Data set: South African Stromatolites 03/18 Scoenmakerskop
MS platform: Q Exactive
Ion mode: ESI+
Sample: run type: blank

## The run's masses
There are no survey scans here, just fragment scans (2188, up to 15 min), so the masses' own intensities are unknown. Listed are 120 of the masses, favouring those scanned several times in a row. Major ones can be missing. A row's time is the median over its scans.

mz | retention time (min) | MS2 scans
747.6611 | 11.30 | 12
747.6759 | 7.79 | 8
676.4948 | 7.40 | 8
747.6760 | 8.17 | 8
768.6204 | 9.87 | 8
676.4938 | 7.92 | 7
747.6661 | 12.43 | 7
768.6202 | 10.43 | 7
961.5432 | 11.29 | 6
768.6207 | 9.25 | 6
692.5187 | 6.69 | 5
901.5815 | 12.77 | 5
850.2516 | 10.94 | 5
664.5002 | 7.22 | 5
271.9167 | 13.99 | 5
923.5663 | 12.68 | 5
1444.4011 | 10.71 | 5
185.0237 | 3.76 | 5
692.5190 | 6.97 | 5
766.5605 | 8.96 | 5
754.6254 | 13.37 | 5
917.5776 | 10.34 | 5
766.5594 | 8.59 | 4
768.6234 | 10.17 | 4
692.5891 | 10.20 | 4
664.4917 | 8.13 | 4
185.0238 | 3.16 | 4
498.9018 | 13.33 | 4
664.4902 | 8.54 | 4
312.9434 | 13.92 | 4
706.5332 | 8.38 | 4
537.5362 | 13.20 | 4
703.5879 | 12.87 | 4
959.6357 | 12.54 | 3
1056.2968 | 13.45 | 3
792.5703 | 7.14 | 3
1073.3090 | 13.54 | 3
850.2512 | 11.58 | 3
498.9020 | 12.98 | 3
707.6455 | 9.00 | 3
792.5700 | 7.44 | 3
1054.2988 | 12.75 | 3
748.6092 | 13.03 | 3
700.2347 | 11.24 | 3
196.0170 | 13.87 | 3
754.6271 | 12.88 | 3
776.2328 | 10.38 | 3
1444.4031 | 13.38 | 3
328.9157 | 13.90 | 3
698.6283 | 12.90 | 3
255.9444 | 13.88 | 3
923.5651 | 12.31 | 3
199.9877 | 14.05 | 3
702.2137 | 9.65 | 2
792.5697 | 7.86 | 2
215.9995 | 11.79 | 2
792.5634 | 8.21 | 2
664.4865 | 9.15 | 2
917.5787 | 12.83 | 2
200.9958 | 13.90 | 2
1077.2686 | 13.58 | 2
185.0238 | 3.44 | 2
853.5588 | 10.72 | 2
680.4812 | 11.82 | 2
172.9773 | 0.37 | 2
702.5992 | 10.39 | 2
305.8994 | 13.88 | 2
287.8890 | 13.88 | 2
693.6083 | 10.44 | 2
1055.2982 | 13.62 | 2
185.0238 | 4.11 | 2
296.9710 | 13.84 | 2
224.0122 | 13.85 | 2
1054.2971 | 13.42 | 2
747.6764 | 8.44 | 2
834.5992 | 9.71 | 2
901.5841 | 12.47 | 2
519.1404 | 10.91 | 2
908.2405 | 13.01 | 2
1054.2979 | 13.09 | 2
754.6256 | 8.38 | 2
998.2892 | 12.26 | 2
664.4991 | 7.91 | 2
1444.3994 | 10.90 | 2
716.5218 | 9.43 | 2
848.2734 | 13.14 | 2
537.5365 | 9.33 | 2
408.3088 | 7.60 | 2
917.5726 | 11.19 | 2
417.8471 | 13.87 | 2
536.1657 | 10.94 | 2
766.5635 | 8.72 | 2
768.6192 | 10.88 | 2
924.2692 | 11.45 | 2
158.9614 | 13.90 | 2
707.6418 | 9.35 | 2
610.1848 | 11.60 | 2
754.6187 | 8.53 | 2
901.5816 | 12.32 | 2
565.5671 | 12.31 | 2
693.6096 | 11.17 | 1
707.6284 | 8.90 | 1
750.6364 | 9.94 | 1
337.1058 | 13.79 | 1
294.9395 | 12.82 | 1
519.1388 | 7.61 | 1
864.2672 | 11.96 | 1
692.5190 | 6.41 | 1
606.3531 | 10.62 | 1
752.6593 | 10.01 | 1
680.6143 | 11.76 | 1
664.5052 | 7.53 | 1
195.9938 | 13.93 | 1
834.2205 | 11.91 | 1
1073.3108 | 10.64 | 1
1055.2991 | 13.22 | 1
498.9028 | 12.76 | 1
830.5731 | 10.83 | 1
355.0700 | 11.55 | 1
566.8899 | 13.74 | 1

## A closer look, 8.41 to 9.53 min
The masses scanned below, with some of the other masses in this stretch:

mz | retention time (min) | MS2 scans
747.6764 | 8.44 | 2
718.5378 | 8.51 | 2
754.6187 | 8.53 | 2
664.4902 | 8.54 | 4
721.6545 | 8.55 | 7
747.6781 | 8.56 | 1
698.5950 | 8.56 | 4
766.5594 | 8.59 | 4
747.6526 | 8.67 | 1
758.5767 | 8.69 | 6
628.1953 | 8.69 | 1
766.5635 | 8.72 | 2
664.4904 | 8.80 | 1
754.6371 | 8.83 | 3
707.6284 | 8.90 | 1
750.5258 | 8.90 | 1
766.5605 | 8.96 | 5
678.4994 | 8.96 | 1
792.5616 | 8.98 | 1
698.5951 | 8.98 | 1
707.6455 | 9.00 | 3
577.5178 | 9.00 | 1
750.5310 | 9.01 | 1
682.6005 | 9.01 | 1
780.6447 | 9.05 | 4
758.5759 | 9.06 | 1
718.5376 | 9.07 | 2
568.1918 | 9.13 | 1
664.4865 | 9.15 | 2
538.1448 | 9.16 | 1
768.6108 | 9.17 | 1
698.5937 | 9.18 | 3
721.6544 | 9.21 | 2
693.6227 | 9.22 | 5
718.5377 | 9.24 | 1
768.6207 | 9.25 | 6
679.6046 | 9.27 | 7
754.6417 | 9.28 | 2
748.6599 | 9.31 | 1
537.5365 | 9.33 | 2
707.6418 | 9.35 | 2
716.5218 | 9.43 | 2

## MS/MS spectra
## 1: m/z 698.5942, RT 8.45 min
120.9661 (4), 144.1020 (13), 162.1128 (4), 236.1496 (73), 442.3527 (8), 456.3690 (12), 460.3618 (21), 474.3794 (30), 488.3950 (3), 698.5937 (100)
DGTS 31:0, C41H79NO7, [M+H]+; DGTS or DGTA betaine lipid by its class-specific fragments. Sum composition; the individual chains are not resolved.
Peak assignments: 144.1020 = C7H14NO2+; 162.1128 = C7H16NO3+; 236.1496 = C10H22NO5+; 442.3527 = C25H48NO5+; 456.3690 = C26H50NO5+; 460.3618 = C25H50NO6+; 474.3794 = C26H52NO6+; 488.3950 = C27H54NO6+; 698.5937 = precursor

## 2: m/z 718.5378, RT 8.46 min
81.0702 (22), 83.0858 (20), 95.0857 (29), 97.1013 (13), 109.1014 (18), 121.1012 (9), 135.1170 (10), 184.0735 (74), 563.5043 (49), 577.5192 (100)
Composition C39H77NO8P+; not identified further. (p = 1.00). Class: Glycerophospholipids.
Peak assignments: 81.0702 = C6H9+; 83.0858 = C6H11+; 95.0857 = C7H11+; 97.1013 = C7H13+; 109.1014 = C8H13+; 121.1012 = C9H13+; 135.1170 = C10H15+; 184.0735 = C5H15NO4P+; 563.5043 = C36H67O4+; 577.5192 = C37H69O4+

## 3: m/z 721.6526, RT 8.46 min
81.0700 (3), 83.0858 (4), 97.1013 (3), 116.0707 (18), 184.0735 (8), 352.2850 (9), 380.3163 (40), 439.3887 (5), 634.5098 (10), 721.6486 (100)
Small ions: 116.0707 C5H10NO2+, 97.1013 C7H13+, 83.0858 C6H11+, 81.0700 C6H9+.

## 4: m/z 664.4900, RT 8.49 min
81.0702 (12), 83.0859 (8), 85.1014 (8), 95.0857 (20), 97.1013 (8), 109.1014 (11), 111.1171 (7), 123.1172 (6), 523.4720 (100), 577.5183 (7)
[M+H]+ of PE 30:0, C35H70NO8P (rule-based lipid annotation).
Peak assignments: 81.0702 = C6H9+; 83.0859 = C6H11+; 85.1014 = C6H13+; 95.0857 = C7H11+; 97.1013 = C7H13+; 109.1014 = C8H13+; 111.1171 = C8H15+; 123.1172 = C9H15+; 523.4720 = C33H63O4+

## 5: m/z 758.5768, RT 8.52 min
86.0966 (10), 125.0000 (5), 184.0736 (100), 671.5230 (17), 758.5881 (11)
Lipid PC 34:2 (C42H80NO8P, [M+H]+); chains and positions are not fixed. (p = 0.98).
Peak assignments: 86.0966 = C5H12N+; 125.0000 = C2H6O4P+; 184.0736 = C5H15NO4P+

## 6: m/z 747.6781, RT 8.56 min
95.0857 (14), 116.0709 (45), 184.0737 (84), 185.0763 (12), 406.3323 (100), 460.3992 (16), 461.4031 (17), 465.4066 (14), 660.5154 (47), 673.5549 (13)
Small ions: 116.0709 C5H10NO2+, 95.0857 C7H11+.

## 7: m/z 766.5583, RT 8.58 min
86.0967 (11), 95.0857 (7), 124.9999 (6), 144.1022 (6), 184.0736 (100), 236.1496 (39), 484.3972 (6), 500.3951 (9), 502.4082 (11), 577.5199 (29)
Ion formula probably C40H81NO10P+. A better scan would help confirm this. (p = 0.89).
Peak assignments: 95.0857 = C7H11+; 124.9999 = C2H6O4P+; 184.0736 = C5H15NO4P+; 236.1496 = C10H22NO5+; 484.3972 = C28H54NO5+; 500.3951 = C28H54NO6+; 502.4082 = C28H56NO6+; 577.5199 = C37H69O4+

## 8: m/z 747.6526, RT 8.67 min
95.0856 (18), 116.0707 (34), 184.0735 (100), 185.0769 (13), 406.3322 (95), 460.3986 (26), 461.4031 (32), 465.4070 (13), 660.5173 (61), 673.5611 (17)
Small ions: 116.0707 C5H10NO2+, 95.0856 C7H11+.

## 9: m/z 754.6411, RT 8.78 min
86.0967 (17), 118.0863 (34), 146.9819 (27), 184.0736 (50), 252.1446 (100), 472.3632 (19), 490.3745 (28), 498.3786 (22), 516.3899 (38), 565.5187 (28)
Small ions: 118.0863 C5H12NO2+, 86.0967 C5H12N+.

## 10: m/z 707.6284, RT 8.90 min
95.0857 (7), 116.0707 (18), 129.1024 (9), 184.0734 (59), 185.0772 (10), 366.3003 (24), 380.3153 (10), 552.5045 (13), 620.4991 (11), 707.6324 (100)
Small ions: 116.0707 C5H10NO2+, 95.0857 C7H11+.

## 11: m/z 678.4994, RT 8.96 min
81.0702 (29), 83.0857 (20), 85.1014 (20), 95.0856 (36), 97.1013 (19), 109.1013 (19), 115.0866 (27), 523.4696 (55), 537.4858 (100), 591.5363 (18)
Small ions: 115.0866 C5H11N2O+, 109.1013 C8H13+, 97.1013 C7H13+, 95.0856 C7H11+, 85.1014 C6H13+, 83.0857 C6H11+, 81.0702 C6H9+.

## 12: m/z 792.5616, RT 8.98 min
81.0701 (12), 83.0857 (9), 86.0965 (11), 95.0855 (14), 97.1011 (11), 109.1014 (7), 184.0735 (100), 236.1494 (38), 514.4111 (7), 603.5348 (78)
Small ions: 109.1014 C8H13+, 97.1011 C7H13+, 95.0855 C7H11+, 86.0965 C5H12N+, 83.0857 C6H11+, 81.0701 C6H9+.

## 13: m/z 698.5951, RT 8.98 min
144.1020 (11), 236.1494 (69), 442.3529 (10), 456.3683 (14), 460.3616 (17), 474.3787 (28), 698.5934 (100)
Fragments are those of a DGTS or DGTA betaine lipid. Mass fits DGTS 31:0, C41H79NO7, as [M+H]+. Sum composition; the individual chains are not resolved.
Peak assignments: 144.1020 = C7H14NO2+; 236.1494 = C10H22NO5+; 442.3529 = C25H48NO5+; 456.3683 = C26H50NO5+; 460.3616 = C25H50NO6+; 474.3787 = C26H52NO6+; 698.5934 = precursor

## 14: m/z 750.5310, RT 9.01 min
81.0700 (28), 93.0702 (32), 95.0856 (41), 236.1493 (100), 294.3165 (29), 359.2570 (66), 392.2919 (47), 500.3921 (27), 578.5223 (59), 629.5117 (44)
DGTS or DGTA betaine lipid; DGTS 36:9; C46H71NO7; [M+H]+. Sum composition; the individual chains are not resolved.
Peak assignments: 81.0700 = C6H9+; 93.0702 = C7H9+; 95.0856 = C7H11+; 236.1493 = C10H22NO5+; 294.3165 = C20H40N+; 359.2570 = C23H35O3+; 392.2919 = C24H40O4+•; 629.5117 = C40H69O5+

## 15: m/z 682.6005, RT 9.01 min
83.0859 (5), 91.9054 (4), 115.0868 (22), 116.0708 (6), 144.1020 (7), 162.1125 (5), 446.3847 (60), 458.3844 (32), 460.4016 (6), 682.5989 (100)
Small ions: 116.0708 C5H10NO2+, 115.0868 C5H11N2O+, 83.0859 C6H11+.

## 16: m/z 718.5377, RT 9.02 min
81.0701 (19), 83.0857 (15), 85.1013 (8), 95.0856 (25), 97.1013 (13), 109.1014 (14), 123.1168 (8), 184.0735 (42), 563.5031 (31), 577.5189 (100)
Composition C39H77NO8P+; not identified further. (p = 1.00). Class: Glycerophospholipids.
Peak assignments: 81.0701 = C6H9+; 83.0857 = C6H11+; 85.1013 = C6H13+; 95.0856 = C7H11+; 97.1013 = C7H13+; 109.1014 = C8H13+; 123.1168 = C9H15+; 184.0735 = C5H15NO4P+; 563.5031 = C36H67O4+; 577.5189 = C37H69O4+

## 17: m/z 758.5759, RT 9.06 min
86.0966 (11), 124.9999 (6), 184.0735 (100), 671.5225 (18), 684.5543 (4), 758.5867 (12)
Lipid PC 34:2 (C42H80NO8P, [M+H]+); chains and positions are not fixed. (p = 0.98).
Peak assignments: 86.0966 = C5H12N+; 124.9999 = C2H6O4P+; 184.0735 = C5H15NO4P+

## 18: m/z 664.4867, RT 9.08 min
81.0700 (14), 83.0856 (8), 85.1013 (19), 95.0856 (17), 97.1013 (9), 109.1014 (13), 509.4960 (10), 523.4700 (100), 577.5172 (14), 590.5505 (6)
Composition C35H71NO8P+; not identified further. (p = 1.00). Class: Glycerophospholipids.
Peak assignments: 81.0700 = C6H9+; 83.0856 = C6H11+; 85.1013 = C6H13+; 95.0856 = C7H11+; 97.1013 = C7H13+; 109.1014 = C8H13+; 509.4960 = C33H65O3+; 523.4700 = C33H63O4+

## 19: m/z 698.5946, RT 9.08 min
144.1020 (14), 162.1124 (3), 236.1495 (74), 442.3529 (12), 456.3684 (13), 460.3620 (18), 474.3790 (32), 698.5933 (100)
Fragments are those of a DGTS or DGTA betaine lipid. Mass fits DGTS 31:0, C41H79NO7, as [M+H]+. Sum composition; the individual chains are not resolved.
Peak assignments: 144.1020 = C7H14NO2+; 162.1124 = C7H16NO3+; 236.1495 = C10H22NO5+; 442.3529 = C25H48NO5+; 456.3684 = C26H50NO5+; 460.3620 = C25H50NO6+; 474.3790 = C26H52NO6+; 698.5933 = precursor

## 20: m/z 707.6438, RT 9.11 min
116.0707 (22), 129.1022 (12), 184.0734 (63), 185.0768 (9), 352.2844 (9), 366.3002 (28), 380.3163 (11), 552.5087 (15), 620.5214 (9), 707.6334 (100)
Small ions: 116.0707 C5H10NO2+.

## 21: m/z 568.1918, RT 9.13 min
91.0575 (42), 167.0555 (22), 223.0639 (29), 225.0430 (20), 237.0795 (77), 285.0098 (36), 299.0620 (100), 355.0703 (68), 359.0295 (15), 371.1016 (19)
Likely siloxane background ion. (p = 0.95)

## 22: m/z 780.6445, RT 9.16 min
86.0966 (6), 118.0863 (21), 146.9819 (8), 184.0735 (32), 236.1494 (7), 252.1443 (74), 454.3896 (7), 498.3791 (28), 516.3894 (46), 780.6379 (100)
Small ions: 118.0863 C5H12NO2+, 86.0966 C5H12N+.

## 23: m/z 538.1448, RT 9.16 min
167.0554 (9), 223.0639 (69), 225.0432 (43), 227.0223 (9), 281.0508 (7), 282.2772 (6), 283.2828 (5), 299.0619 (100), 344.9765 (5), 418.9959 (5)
Likely siloxane background ion. (p = 0.95)

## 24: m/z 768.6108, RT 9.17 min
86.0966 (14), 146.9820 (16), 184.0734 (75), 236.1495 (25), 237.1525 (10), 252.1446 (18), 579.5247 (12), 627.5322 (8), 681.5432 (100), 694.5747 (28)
Small ions: 86.0966 C5H12N+.

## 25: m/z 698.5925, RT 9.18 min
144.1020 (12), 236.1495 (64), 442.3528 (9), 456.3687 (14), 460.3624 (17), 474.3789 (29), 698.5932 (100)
Level 3: DGTS 31:0 | C41H79NO7 | [M+H]+.
Peak assignments: 144.1020 = C7H14NO2+; 236.1495 = C10H22NO5+; 442.3528 = C25H48NO5+; 456.3687 = C26H50NO5+; 460.3624 = C25H50NO6+; 474.3789 = C26H52NO6+; 698.5932 = precursor

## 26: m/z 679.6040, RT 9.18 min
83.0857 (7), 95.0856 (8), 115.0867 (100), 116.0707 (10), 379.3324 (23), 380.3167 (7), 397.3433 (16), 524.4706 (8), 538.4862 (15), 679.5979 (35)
C41H79N2O5+; most likely C41H78N2O5 as [M+H]+. No structure assigned. (p = 0.96). Class: Carboxylic acids and derivatives.
Candidates for C41H78N2O5 [M+H]+, with the chance of each: CCCCCCCCC=CCCCCCCCC(=O)OC(CCCCCCCCCCCCCCC)CC(=O)NC(CCCN)C(=O)O (in silico) (0.10); CCCCCCCCC=CCCCCCCCC(=O)OC(CCCCCCCCC)CCCCCCCC(=O)NC(CCCN)C(=O)O (0.10); other (0.80)
Peak assignments: 83.0857 = C6H11+; 95.0856 = C7H11+; 115.0867 = C5H11N2O+; 116.0707 = C5H10NO2+; 379.3324 = C23H43N2O2+; 380.3167 = C23H42NO3+; 397.3433 = C23H45N2O3+; 524.4706 = C32H62NO4+; 538.4862 = C33H64NO4+; 679.5979 = precursor

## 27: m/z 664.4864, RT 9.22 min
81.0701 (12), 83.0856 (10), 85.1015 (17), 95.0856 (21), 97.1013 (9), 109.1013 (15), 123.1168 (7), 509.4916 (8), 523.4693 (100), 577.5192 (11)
Composition C35H71NO8P+; not identified further. (p = 1.00). Class: Glycerophospholipids.
Peak assignments: 81.0701 = C6H9+; 83.0856 = C6H11+; 85.1015 = C6H13+; 95.0856 = C7H11+; 97.1013 = C7H13+; 109.1013 = C8H13+; 123.1168 = C9H15+; 509.4916 = C33H65O3+; 523.4693 = C33H63O4+

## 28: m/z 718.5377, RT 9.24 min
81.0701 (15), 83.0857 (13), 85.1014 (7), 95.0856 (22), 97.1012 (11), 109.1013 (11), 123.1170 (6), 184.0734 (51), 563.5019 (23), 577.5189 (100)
Composition C39H77NO8P+; not identified further. (p = 1.00). Class: Glycerophospholipids.
Peak assignments: 81.0701 = C6H9+; 83.0857 = C6H11+; 85.1014 = C6H13+; 95.0856 = C7H11+; 97.1012 = C7H13+; 109.1013 = C8H13+; 123.1170 = C9H15+; 184.0734 = C5H15NO4P+; 563.5019 = C36H67O4+; 577.5189 = C37H69O4+

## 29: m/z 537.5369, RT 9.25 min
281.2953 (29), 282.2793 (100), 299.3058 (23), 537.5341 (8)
Likely N-[2-(hexadecanoylamino)ethyl]hexadecanamide, CCCCCCCCCCCCCCCC(=O)NCCNC(=O)CCCCCCCCCCCCCCC or a close isomer (C34H68N2O2, [M+H]+). (p = 0.73). Class: Fatty Acyls.
Peak assignments: 281.2953 = C18H37N2+; 282.2793 = C18H36NO+; 299.3058 = C18H39N2O+; 537.5341 = precursor

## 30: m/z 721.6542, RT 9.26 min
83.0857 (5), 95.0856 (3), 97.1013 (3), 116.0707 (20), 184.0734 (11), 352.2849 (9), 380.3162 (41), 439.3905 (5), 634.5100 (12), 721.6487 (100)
Small ions: 116.0707 C5H10NO2+, 97.1013 C7H13+, 95.0856 C7H11+, 83.0857 C6H11+.

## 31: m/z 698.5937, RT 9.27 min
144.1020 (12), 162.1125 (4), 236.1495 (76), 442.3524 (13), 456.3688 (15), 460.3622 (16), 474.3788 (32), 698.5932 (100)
Fragments are those of a DGTS or DGTA betaine lipid. Mass fits DGTS 31:0, C41H79NO7, as [M+H]+.
Peak assignments: 144.1020 = C7H14NO2+; 162.1125 = C7H16NO3+; 236.1495 = C10H22NO5+; 442.3524 = C25H48NO5+; 456.3688 = C26H50NO5+; 460.3622 = C25H50NO6+; 474.3788 = C26H52NO6+; 698.5932 = precursor

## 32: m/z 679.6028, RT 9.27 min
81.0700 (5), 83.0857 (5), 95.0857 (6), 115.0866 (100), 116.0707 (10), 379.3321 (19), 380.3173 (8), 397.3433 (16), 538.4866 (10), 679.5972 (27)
C41H79N2O5+; most likely C41H78N2O5 as [M+H]+. No structure assigned. (p = 0.96). Class: Carboxylic acids and derivatives.
Candidates for C41H78N2O5 [M+H]+, with the chance of each: CCCCCCCCC=CCCCCCCCC(=O)OC(CCCCCCCCCCCCCCC)CC(=O)NC(CCCN)C(=O)O (in silico) (0.10); CCCCCCCCC=CCCCCCCCC(=O)OC(CCCCCCCCC)CCCCCCCC(=O)NC(CCCN)C(=O)O (0.10); other (0.80)
Peak assignments: 81.0700 = C6H9+; 83.0857 = C6H11+; 95.0857 = C7H11+; 115.0866 = C5H11N2O+; 116.0707 = C5H10NO2+; 379.3321 = C23H43N2O2+; 380.3173 = C23H42NO3+; 397.3433 = C23H45N2O3+; 538.4866 = C33H64NO4+; 679.5972 = precursor

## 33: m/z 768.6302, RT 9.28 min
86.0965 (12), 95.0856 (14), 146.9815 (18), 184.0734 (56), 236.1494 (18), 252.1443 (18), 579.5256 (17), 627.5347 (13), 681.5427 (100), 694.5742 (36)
Small ions: 95.0856 C7H11+, 86.0965 C5H12N+.

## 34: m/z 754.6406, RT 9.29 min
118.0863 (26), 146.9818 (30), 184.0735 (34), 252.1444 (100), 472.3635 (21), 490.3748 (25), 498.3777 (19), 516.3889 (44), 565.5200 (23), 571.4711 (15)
Small ions: 118.0863 C5H12NO2+.

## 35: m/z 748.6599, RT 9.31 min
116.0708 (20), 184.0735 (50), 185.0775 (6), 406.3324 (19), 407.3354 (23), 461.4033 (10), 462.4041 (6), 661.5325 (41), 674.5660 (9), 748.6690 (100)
Small ions: 116.0708 C5H10NO2+.

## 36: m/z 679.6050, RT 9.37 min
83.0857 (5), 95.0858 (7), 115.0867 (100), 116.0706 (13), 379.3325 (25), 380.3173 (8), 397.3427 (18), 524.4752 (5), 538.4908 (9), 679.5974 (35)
C41H79N2O5+; most likely C41H78N2O5 as [M+H]+. No structure assigned. (p = 0.96). Class: Carboxylic acids and derivatives.
Candidates for C41H78N2O5 [M+H]+, with the chance of each: CCCCCCCCC=CCCCCCCCC(=O)OC(CCCCCCCCCCCCCCC)CC(=O)NC(CCCN)C(=O)O (in silico) (0.10); CCCCCCCCC=CCCCCCCCC(=O)OC(CCCCCCCCC)CCCCCCCC(=O)NC(CCCN)C(=O)O (0.10); other (0.80)
Peak assignments: 83.0857 = C6H11+; 95.0858 = C7H11+; 115.0867 = C5H11N2O+; 116.0706 = C5H10NO2+; 379.3325 = C23H43N2O2+; 380.3173 = C23H42NO3+; 397.3427 = C23H45N2O3+; 679.5974 = precursor

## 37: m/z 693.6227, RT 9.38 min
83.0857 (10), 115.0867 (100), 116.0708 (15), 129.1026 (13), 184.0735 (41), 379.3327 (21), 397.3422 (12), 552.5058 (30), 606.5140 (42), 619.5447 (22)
Small ions: 116.0708 C5H10NO2+, 115.0867 C5H11N2O+, 83.0857 C6H11+.

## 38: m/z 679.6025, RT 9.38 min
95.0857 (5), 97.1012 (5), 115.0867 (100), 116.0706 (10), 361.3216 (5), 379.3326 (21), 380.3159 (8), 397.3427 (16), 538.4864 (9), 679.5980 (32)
C41H79N2O5+; most likely C41H78N2O5 as [M+H]+. No structure assigned. (p = 0.97).
Candidates for C41H78N2O5 [M+H]+, with the chance of each: CCCCCCCCC=CCCCCCCCC(=O)OC(CCCCCCCCCCCCCCC)CC(=O)NC(CCCN)C(=O)O (in silico) (0.10); CCCCCCCCC=CCCCCCCCC(=O)OC(CCCCCCCCC)CCCCCCCC(=O)NC(CCCN)C(=O)O (0.10); other (0.80)
Peak assignments: 95.0857 = C7H11+; 97.1012 = C7H13+; 115.0867 = C5H11N2O+; 116.0706 = C5H10NO2+; 361.3216 = C23H41N2O+; 379.3326 = C23H43N2O2+; 380.3159 = C23H42NO3+; 397.3427 = C23H45N2O3+; 538.4864 = C33H64NO4+; 679.5980 = precursor

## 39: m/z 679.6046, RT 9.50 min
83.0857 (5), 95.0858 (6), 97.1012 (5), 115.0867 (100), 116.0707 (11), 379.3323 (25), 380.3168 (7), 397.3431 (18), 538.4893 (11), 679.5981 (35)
C41H79N2O5+; most likely C41H78N2O5 as [M+H]+. No structure assigned. (p = 0.96).
Candidates for C41H78N2O5 [M+H]+, with the chance of each: CCCCCCCCC=CCCCCCCCC(=O)OC(CCCCCCCCCCCCCCC)CC(=O)NC(CCCN)C(=O)O (in silico) (0.10); CCCCCCCCC=CCCCCCCCC(=O)OC(CCCCCCCCC)CCCCCCCC(=O)NC(CCCN)C(=O)O (0.10); other (0.80)
Peak assignments: 83.0857 = C6H11+; 95.0858 = C7H11+; 97.1012 = C7H13+; 115.0867 = C5H11N2O+; 116.0707 = C5H10NO2+; 379.3323 = C23H43N2O2+; 380.3168 = C23H42NO3+; 397.3431 = C23H45N2O3+; 679.5981 = precursor

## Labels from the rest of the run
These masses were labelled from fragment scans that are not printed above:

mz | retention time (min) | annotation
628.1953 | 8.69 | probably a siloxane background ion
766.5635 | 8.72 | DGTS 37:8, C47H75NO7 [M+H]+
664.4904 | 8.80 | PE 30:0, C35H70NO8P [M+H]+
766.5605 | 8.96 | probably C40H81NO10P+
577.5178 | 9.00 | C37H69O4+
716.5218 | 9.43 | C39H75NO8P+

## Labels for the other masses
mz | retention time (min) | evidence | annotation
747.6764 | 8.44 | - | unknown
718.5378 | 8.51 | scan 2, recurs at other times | C39H77NO8P+ (perhaps background, or a peak's tail)
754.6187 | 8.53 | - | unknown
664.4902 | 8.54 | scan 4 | PE 30:0, C35H70NO8P [M+H]+
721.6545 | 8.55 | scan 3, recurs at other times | unknown (perhaps background, or a peak's tail)
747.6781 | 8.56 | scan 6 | unknown
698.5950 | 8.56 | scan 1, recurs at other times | DGTS 31:0, C41H79NO7 [M+H]+ (perhaps background, or a peak's tail)
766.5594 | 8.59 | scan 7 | tentatively C40H81NO10P+
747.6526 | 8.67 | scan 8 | unknown
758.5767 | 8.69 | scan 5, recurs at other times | PC 34:2, C42H80NO8P [M+H]+ (perhaps background, or a peak's tail)
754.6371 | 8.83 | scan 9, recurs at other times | unknown (perhaps background, or a peak's tail)
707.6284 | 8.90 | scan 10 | unknown
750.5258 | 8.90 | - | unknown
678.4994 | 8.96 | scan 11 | unknown
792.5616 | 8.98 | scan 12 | unknown
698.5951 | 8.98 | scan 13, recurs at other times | DGTS 31:0, C41H79NO7 [M+H]+ (perhaps background, or a peak's tail)
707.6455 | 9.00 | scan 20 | unknown
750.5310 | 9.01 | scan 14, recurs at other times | DGTS 36:9, C46H71NO7 [M+H]+ (perhaps background, or a peak's tail)
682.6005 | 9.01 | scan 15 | unknown
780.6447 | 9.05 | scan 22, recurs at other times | unknown (perhaps background, or a peak's tail)
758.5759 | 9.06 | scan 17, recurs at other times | PC 34:2, C42H80NO8P [M+H]+ (perhaps background, or a peak's tail)
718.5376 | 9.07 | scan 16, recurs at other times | C39H77NO8P+ (perhaps background, or a peak's tail)
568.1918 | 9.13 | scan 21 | probably a siloxane background ion
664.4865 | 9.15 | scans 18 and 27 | C35H71NO8P+
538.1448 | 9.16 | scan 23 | probably a siloxane background ion
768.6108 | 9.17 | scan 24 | unknown
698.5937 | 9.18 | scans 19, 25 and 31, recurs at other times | DGTS 31:0, C41H79NO7 [M+H]+ (perhaps background, or a peak's tail)
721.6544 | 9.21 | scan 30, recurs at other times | unknown (perhaps background, or a peak's tail)
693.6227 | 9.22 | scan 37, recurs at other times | unknown (perhaps background, or a peak's tail)
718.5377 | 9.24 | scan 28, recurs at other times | C39H77NO8P+ (perhaps background, or a peak's tail)
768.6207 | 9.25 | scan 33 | unknown
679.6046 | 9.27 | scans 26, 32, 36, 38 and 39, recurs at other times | probably C41H78N2O5 [M+H]+ (perhaps background, or a peak's tail)
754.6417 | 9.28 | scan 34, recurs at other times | unknown (perhaps background, or a peak's tail)
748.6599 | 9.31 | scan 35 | unknown
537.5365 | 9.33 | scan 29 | likely N-[2-(hexadecanoylamino)ethyl]hexadecanamide or an isomer, C34H68N2O2 [M+H]+, usually a lab contaminant
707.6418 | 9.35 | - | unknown